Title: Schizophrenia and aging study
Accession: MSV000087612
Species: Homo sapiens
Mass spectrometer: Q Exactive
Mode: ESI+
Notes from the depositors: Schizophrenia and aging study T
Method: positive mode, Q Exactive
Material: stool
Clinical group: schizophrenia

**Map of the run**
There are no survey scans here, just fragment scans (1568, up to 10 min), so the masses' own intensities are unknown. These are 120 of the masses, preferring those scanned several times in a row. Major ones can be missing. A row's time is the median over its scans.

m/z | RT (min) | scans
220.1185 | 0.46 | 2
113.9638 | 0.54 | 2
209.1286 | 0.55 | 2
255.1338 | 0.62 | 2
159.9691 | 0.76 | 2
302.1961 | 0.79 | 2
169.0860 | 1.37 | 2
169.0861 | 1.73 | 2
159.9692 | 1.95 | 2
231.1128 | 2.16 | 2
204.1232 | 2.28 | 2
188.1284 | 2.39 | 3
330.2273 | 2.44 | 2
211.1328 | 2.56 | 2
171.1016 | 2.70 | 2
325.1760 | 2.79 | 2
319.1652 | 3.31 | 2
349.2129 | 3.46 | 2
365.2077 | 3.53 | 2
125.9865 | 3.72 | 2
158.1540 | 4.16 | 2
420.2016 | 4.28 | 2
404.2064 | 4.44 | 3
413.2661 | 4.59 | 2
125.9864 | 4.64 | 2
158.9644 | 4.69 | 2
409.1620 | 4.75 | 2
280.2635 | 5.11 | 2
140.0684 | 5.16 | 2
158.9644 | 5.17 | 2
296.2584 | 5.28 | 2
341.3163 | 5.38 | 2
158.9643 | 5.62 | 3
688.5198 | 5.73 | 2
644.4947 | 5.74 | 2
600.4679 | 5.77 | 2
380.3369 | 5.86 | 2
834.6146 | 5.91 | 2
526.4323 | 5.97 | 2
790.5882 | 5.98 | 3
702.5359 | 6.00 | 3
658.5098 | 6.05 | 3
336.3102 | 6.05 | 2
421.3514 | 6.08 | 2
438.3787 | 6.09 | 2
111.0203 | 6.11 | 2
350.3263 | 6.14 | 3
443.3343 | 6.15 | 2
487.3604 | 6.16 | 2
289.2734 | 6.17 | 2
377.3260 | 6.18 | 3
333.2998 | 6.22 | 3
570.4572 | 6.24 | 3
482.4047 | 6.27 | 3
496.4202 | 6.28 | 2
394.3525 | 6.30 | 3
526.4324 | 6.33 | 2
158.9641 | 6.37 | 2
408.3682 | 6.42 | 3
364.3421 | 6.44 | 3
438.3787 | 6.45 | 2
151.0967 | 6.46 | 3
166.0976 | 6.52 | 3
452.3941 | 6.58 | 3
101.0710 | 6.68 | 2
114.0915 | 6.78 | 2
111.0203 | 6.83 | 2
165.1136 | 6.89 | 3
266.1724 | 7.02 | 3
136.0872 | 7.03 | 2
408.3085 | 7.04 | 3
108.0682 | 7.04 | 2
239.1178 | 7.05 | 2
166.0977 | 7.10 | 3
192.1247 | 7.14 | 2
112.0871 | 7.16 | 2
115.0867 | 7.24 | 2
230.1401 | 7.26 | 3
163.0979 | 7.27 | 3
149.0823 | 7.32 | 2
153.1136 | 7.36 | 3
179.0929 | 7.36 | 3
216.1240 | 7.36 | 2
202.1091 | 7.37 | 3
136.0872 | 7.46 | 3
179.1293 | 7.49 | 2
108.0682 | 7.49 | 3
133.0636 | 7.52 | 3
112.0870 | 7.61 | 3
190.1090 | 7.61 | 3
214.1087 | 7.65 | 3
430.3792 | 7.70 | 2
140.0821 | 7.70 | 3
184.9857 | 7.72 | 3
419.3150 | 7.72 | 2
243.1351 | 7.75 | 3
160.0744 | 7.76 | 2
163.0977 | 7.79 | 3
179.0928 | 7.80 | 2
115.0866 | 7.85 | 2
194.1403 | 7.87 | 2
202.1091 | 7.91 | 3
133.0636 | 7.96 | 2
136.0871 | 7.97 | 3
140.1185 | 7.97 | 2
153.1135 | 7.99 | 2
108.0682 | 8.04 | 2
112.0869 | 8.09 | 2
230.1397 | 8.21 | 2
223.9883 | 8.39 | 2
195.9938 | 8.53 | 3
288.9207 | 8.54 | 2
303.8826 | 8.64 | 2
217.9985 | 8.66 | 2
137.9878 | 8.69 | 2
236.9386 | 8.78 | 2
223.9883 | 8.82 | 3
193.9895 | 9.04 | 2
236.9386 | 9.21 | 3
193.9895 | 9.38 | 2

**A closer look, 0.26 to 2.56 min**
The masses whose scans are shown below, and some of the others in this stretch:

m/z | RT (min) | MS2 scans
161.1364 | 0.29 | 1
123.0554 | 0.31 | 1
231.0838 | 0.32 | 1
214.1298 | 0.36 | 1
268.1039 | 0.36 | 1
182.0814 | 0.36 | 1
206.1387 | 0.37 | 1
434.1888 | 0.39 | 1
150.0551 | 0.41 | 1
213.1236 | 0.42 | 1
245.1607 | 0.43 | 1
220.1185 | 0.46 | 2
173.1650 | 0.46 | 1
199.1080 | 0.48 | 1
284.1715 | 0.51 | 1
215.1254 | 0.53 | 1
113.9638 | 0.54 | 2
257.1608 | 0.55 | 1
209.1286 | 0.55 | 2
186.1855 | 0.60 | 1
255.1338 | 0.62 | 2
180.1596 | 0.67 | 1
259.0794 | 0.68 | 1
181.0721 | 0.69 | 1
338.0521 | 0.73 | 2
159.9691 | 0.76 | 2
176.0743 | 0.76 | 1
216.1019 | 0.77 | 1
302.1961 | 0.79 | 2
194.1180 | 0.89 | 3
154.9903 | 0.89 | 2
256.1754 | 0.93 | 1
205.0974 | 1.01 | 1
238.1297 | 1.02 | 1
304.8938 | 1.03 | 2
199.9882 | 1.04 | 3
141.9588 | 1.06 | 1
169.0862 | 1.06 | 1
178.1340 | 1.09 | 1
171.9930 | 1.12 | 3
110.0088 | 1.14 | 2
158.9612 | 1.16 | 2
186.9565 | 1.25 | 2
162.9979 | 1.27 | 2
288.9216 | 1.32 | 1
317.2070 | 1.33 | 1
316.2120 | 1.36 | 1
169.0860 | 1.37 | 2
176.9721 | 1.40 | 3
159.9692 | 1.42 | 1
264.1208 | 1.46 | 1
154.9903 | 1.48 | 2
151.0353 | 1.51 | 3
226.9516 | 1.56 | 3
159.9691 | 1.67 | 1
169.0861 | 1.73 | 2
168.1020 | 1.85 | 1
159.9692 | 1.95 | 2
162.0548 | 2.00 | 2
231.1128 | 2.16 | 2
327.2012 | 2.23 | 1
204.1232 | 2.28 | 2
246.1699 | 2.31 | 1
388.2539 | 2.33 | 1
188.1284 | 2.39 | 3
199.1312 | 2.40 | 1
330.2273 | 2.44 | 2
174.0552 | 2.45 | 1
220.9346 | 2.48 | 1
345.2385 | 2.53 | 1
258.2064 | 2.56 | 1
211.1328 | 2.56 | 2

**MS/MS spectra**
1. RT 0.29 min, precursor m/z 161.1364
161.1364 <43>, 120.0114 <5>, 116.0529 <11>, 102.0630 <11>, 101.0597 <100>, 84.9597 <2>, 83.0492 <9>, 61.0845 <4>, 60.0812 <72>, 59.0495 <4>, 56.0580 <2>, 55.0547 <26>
The ion is C8H18NO2+. What was isolated is the M+1 isotope of that ion. Estimated probability 0.98.

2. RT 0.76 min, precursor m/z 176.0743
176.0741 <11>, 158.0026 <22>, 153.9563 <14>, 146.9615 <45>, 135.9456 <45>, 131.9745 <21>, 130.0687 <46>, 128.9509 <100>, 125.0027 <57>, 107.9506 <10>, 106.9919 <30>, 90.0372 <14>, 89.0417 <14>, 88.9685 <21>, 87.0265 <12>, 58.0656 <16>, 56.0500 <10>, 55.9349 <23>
Best ion formula, uncertain: C7H14NO2S+. This spectrum alone may not be enough to confirm it. Much of the strong signal is not assigned to this ion.

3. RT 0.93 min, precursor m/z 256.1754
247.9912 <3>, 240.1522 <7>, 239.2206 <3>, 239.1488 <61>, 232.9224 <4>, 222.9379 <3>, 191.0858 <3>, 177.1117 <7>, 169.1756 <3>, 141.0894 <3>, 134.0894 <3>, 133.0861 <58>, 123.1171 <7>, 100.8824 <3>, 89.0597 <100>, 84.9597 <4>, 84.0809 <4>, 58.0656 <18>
[M+NH4]+ of C10H22O6, probably pentaethylene glycol, OCCOCCOCCOCCOCCO. Estimated probability 0.88. Class: Organooxygen compounds.
Assigned peaks:
- 89.0597: C4H9O2+
- 123.1171: C9H15+
- 133.0861: C6H13O3+
- 177.1117: C8H17O4+
- 239.1488: C10H23O6+ (NH3 lost)
Chance of each structure for C10H22O6 [M+NH4]+:
- pentaethylene glycol, OCCOCCOCCOCCOCCO (0.88)
- not listed (0.12)

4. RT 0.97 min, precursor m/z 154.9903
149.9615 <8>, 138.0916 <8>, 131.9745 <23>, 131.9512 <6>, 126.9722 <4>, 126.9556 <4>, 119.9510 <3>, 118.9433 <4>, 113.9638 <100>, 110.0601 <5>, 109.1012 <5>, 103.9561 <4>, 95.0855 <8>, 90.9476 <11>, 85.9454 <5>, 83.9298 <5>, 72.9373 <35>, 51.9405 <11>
Likely inorganic or metal-containing ion. Estimated probability 0.80.

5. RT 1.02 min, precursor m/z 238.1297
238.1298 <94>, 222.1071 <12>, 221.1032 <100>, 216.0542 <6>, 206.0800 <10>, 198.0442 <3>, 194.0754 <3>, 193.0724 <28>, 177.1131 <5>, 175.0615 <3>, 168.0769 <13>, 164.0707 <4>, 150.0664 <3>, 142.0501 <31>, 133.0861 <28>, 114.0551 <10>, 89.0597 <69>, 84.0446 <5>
Precursor loses NH3 to 221.1032, C2H7N to 193.0724. Low-mass fragments fit 168.0769 C7H10N3O2+, 133.0861 C6H13O3+, 89.0597 C4H9O2+. No formula scored well. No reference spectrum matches.

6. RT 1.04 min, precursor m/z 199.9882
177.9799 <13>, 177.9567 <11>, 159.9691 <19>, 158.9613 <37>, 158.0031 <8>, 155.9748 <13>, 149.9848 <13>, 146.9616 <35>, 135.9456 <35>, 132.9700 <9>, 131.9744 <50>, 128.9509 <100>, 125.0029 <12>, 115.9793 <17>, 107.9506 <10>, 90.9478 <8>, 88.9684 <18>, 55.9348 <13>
Likely inorganic or metal-containing ion. Estimated probability 0.80.

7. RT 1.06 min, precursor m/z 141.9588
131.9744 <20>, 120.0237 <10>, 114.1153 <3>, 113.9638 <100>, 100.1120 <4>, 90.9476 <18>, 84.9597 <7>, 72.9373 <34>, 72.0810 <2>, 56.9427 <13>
Likely inorganic or metal-containing ion. Estimated probability 0.80.

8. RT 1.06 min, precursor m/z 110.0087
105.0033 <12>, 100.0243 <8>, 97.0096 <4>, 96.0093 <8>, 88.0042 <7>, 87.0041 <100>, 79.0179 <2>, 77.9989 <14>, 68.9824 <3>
Likely magnesium adduct ion: MgC3H4NO2+. Estimated probability 0.94.

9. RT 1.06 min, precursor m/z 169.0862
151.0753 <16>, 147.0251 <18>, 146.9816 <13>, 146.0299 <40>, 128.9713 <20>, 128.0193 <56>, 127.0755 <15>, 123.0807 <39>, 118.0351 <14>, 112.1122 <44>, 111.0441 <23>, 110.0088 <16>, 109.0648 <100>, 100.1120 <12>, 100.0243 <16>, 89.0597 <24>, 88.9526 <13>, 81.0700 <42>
Ion C9H13O3+, likely [M+H]+ of C9H12O3; structure open. Estimated probability 0.86.
Assigned peaks:
- 81.0700: C6H9+ (C3H4O3 lost)
- 89.0597: C4H9O2+ (C5H4O lost)
- 109.0648: C7H9O+ (C2H4O2 lost)
- 111.0441: C6H7O2+ (C3H6O lost)
- 123.0807: C8H11O+ (CH2O2 lost)
- 127.0755: C7H11O2+ (C2H2O lost)
- 151.0753: C9H11O2+ (H2O lost)
Chance of each structure for C9H12O3 [M+H]+:
- 3,5-dimethyl-5-(2-oxopropyl)furan-2-one, CC(=O)CC1(C)C=C(C)C(=O)O1 (0.19)
- 3-methyl-2-(3-oxobutyl)-2H-furan-5-one, CC(=O)CCC1OC(=O)C=C1C (0.08)
- CC(=O)CCC1=C(C)COC1=O (in silico) (0.07)
- CC(=O)CC1OC(=O)C(C)=C1C (in silico) (0.03)
- not listed (0.63)

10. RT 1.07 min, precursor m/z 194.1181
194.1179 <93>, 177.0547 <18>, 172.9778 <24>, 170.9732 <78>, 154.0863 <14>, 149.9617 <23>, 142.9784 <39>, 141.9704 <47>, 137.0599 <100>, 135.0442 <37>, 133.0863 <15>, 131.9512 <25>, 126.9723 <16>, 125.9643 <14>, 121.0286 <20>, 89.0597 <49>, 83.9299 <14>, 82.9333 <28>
Best ion formula, uncertain: C11H16NO2+. A better scan would help confirm this. Much of the strong signal is not assigned to this ion.

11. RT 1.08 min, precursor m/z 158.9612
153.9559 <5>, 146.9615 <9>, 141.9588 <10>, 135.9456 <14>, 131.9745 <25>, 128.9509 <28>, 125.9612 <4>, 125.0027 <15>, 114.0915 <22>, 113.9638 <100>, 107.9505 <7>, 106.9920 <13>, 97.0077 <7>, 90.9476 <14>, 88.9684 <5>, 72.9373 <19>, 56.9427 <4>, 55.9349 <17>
Likely inorganic or metal-containing ion. Estimated probability 0.80.

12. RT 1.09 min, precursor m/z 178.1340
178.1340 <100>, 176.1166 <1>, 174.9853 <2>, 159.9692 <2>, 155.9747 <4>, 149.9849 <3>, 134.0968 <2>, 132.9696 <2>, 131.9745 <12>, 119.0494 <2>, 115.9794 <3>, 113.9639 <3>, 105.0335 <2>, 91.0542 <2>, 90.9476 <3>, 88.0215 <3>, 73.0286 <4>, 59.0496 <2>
Best ion formula, uncertain: C10H16N3+. This spectrum alone may not be enough to confirm it.

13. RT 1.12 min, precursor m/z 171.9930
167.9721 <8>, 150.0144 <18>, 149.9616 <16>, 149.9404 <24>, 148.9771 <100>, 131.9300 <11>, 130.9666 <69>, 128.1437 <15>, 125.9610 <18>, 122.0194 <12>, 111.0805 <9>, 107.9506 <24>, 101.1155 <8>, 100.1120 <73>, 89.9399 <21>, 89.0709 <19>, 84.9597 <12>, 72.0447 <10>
Likely inorganic or metal-containing ion. Estimated probability 0.80.

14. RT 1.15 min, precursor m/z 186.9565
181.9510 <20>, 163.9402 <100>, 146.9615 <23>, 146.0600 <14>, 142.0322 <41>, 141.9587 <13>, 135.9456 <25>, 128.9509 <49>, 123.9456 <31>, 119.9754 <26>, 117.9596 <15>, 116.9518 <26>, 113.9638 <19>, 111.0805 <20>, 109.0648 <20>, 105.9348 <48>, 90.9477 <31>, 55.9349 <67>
Likely inorganic or metal-containing ion. Estimated probability 0.80.

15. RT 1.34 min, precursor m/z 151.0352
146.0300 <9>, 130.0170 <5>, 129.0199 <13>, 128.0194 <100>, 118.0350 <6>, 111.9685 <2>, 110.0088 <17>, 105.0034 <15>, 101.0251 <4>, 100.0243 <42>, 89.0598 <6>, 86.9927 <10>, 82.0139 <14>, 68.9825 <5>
Likely magnesium adduct ion: MgC5H7N2O2+. Estimated probability 0.79.

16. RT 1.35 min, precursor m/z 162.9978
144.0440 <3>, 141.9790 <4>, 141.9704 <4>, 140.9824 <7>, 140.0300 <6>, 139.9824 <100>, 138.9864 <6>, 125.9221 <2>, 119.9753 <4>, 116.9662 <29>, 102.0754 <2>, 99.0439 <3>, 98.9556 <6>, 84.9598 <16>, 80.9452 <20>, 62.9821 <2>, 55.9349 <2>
Likely inorganic or metal-containing ion. Estimated probability 0.80.

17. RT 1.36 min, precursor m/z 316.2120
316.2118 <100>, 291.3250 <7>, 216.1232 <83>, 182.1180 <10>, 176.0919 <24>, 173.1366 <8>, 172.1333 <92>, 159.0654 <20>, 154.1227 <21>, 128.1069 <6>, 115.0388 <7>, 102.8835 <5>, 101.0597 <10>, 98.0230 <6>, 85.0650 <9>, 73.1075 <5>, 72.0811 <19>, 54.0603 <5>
Ion C16H30NO5+, likely [M+H]+ of C16H29NO5; structure open. Estimated probability 0.71.
Assigned peaks:
- 72.0811: C4H10N+
- 85.0650: C5H9O+
- 98.0230: C4H4NO2+
- 101.0597: C5H9O2+
- 115.0388: C5H7O3+
- 128.1069: C7H14NO+
- 154.1227: C9H16NO+
- 159.0654: C7H11O4+
- 172.1333: C9H18NO2+
- 176.0919: C7H14NO4+
- 182.1180: C10H16NO2+
- 216.1232: C10H18NO4+
- 316.2118: C16H30NO5+ precursor
Chance of each structure for C16H29NO5 [M+H]+:
- COC(=O)CCC(=O)OCCN1C(C)(C)CC(O)CC1(C)C (0.18)
- C=C(CC(=O)OC)OOCCN1C(C)(C)CC(O)CC1(C)C (0.05)
- CC1(C)CC(O)CC(C)(C)N1CCOC(=O)CCCC(=O)O (in silico) (0.04)
- not listed (0.73)

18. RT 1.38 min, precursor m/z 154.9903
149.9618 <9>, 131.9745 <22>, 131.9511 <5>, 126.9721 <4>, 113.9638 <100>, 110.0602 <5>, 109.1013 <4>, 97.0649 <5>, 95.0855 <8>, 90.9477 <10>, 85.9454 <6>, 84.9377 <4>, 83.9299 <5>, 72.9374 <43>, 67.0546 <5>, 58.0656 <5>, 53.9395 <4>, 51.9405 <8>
Likely inorganic or metal-containing ion. Estimated probability 0.80.

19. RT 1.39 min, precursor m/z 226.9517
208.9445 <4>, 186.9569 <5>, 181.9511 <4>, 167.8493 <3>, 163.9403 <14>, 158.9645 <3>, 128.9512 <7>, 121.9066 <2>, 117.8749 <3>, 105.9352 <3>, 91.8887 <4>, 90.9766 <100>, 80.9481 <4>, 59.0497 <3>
Likely salt cluster ion. Estimated probability 0.80.

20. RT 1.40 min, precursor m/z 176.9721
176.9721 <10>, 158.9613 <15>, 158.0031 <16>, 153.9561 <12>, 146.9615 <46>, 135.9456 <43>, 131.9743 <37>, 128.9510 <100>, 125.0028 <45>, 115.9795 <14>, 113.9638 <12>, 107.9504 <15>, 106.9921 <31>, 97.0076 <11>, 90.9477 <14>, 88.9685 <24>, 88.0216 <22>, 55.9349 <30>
Likely inorganic or metal-containing ion. Estimated probability 0.80.

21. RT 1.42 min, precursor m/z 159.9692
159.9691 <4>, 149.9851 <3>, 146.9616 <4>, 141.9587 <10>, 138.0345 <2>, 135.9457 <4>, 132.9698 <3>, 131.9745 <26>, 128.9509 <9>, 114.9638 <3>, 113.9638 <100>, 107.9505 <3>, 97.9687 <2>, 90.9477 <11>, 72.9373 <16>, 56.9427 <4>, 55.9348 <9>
Likely inorganic or metal-containing ion. Estimated probability 0.80.

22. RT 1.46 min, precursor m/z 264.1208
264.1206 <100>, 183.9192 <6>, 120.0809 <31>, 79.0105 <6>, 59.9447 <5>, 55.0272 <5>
Tentatively 3-[2-(2-methoxyphenoxy)ethylamino]propane-1,2-diol, COc1ccccc1OCCNCC(O)CO (C12H19NO4, [M+Na]+). Estimated probability 0.59. Class: Phenol ethers. This ion alone may not settle the call.
Assigned peaks:
- 120.0809: C8H10N+
- 264.1206: C12H19NNaO4+ precursor

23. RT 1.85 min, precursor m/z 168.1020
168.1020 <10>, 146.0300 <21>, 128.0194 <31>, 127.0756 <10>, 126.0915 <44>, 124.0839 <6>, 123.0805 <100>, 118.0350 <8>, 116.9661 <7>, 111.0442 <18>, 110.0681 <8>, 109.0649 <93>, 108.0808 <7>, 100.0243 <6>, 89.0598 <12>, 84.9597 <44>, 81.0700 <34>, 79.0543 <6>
Ion C9H14NO2+, likely [M+H]+ of C9H13NO2; structure open. Estimated probability 0.84.
Assigned peaks:
- 79.0543: C6H7+ (C3H7NO2 lost)
- 81.0700: C6H9+ (C3H5NO2 lost)
- 108.0808: C7H10N+ (C2H4O2 lost)
- 109.0649: C7H9O+ (C2H5NO lost)
- 111.0442: C6H7O2+ (C3H7N lost)
- 123.0805: C8H11O+ (CH3NO lost)
- 126.0915: C7H12NO+ (C2H2O lost)
- 127.0756: C7H11O2+ (C2H3N lost)
- 168.1020: C9H14NO2+ precursor
Chance of each structure for C9H13NO2 [M+H]+:
- Azaspirodecanedione, O=C1CC2(CCCC2)CC(=O)N1 (0.31)
- 4-hydroxy-4a,5,6,7,8,8a-hexahydro-1H-quinolin-2-one, O=C1C=C(O)C2CCCCC2N1 (0.17)
- 1,2,4,4a,5,7,8,8a-octahydroisoquinoline-3,6-dione, O=C1CCC2CNC(=O)CC2C1 (0.11)
- not listed (0.41)

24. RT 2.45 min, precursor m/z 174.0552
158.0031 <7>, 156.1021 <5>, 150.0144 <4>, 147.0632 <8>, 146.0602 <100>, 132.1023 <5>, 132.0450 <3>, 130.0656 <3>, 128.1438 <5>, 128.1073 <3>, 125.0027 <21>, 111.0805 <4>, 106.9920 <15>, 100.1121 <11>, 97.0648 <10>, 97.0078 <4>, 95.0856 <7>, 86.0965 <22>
Best ion formula, uncertain: C10H8NO2+. This ion alone may not settle the call. Estimated probability 0.70.
Assigned peaks:
- 146.0602: C9H8NO+ (CO lost)

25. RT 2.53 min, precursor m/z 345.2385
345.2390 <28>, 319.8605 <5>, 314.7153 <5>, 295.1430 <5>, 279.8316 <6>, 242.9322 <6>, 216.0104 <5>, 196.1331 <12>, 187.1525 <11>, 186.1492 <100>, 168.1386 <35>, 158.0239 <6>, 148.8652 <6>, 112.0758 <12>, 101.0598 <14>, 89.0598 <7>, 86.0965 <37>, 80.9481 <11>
Ion C17H33N2O5+, likely [M+H]+ of C17H32N2O5; structure open. Estimated probability 0.76. Class: Carboxylic acids and derivatives.
Assigned peaks:
- 86.0965: C5H12N+
- 101.0598: C5H9O2+
- 112.0758: C6H10NO+
- 168.1386: C10H18NO+
- 186.1492: C10H20NO2+
- 196.1331: C11H18NO2+
- 345.2390: C17H33N2O5+ precursor

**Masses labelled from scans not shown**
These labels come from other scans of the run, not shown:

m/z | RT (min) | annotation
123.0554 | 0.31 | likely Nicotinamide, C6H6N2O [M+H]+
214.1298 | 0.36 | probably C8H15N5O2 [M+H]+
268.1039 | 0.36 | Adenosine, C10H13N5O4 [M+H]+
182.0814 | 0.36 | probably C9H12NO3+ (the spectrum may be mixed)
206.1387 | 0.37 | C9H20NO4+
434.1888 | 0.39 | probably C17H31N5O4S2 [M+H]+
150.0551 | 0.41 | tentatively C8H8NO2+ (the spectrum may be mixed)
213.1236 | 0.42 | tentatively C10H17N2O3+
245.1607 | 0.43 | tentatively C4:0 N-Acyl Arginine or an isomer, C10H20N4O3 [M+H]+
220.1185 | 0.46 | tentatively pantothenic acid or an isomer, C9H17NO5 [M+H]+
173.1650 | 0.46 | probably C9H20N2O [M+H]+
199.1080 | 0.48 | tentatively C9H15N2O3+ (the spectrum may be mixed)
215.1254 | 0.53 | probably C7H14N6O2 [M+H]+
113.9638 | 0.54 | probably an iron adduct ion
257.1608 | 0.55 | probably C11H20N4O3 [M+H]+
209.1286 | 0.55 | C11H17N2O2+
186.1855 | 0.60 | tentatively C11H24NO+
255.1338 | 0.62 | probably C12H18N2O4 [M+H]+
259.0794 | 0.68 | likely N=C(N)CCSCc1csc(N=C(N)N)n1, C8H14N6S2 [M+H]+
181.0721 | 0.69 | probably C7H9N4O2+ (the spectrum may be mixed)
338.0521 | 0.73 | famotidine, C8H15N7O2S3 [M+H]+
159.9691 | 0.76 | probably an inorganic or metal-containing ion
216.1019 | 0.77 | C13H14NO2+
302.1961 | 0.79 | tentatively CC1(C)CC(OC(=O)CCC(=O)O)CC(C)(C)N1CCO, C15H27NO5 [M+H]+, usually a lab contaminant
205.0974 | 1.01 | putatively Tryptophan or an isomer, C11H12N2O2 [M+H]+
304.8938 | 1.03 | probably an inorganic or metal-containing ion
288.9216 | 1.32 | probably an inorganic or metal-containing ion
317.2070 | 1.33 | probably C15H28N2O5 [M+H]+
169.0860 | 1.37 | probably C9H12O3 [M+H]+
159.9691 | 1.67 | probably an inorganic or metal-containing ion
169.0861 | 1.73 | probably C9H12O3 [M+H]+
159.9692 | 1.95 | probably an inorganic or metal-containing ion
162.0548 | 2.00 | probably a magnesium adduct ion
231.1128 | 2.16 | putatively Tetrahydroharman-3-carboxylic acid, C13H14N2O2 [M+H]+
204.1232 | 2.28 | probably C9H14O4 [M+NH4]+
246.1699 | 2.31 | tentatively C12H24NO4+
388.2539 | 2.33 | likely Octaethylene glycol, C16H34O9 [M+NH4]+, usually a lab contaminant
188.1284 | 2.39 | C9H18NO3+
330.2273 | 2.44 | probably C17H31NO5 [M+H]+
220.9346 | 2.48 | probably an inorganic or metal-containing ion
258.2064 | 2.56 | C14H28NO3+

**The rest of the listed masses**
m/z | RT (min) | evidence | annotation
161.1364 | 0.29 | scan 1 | perhaps an isotope peak of C8H18NO2+
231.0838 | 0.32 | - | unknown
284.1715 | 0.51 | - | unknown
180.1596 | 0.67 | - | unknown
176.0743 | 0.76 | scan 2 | tentatively C7H14NO2S+ (the spectrum may be mixed)
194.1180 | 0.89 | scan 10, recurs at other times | tentatively C11H16NO2+ (the spectrum may be mixed) (perhaps background, or a peak's tail)
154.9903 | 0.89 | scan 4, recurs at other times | probably an inorganic or metal-containing ion (perhaps background, or a peak's tail)
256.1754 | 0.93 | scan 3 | likely pentaethylene glycol, C10H22O6 [M+NH4]+, usually a lab contaminant
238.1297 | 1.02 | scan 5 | unknown
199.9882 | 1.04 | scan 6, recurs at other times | probably an inorganic or metal-containing ion (perhaps background, or a peak's tail)
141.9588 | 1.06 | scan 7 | probably an inorganic or metal-containing ion
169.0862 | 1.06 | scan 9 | probably C9H12O3 [M+H]+
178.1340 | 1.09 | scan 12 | tentatively C10H16N3+
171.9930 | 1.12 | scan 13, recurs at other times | probably an inorganic or metal-containing ion (perhaps background, or a peak's tail)
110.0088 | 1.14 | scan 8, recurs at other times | probably a magnesium adduct ion (perhaps background, or a peak's tail)
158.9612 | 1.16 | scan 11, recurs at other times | probably an inorganic or metal-containing ion (perhaps background, or a peak's tail)
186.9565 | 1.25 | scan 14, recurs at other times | probably an inorganic or metal-containing ion (perhaps background, or a peak's tail)
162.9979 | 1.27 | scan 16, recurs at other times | probably an inorganic or metal-containing ion (perhaps background, or a peak's tail)
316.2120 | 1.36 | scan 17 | probably C16H29NO5 [M+H]+
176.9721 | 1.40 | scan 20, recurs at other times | probably an inorganic or metal-containing ion (perhaps background, or a peak's tail)
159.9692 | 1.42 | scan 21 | probably an inorganic or metal-containing ion
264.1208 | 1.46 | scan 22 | tentatively 3-[2-(2-methoxyphenoxy)ethylamino]propane-1,2-diol, C12H19NO4 [M+Na]+
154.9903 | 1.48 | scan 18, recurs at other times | probably an inorganic or metal-containing ion (perhaps background, or a peak's tail)
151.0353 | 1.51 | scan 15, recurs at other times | probably a magnesium adduct ion (perhaps background, or a peak's tail)
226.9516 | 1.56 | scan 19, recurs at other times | probably a salt cluster ion (perhaps background, or a peak's tail)
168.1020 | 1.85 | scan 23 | probably C9H13NO2 [M+H]+
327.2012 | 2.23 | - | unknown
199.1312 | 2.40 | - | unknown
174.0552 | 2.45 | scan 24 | tentatively C10H8NO2+
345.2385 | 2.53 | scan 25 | probably C17H32N2O5 [M+H]+
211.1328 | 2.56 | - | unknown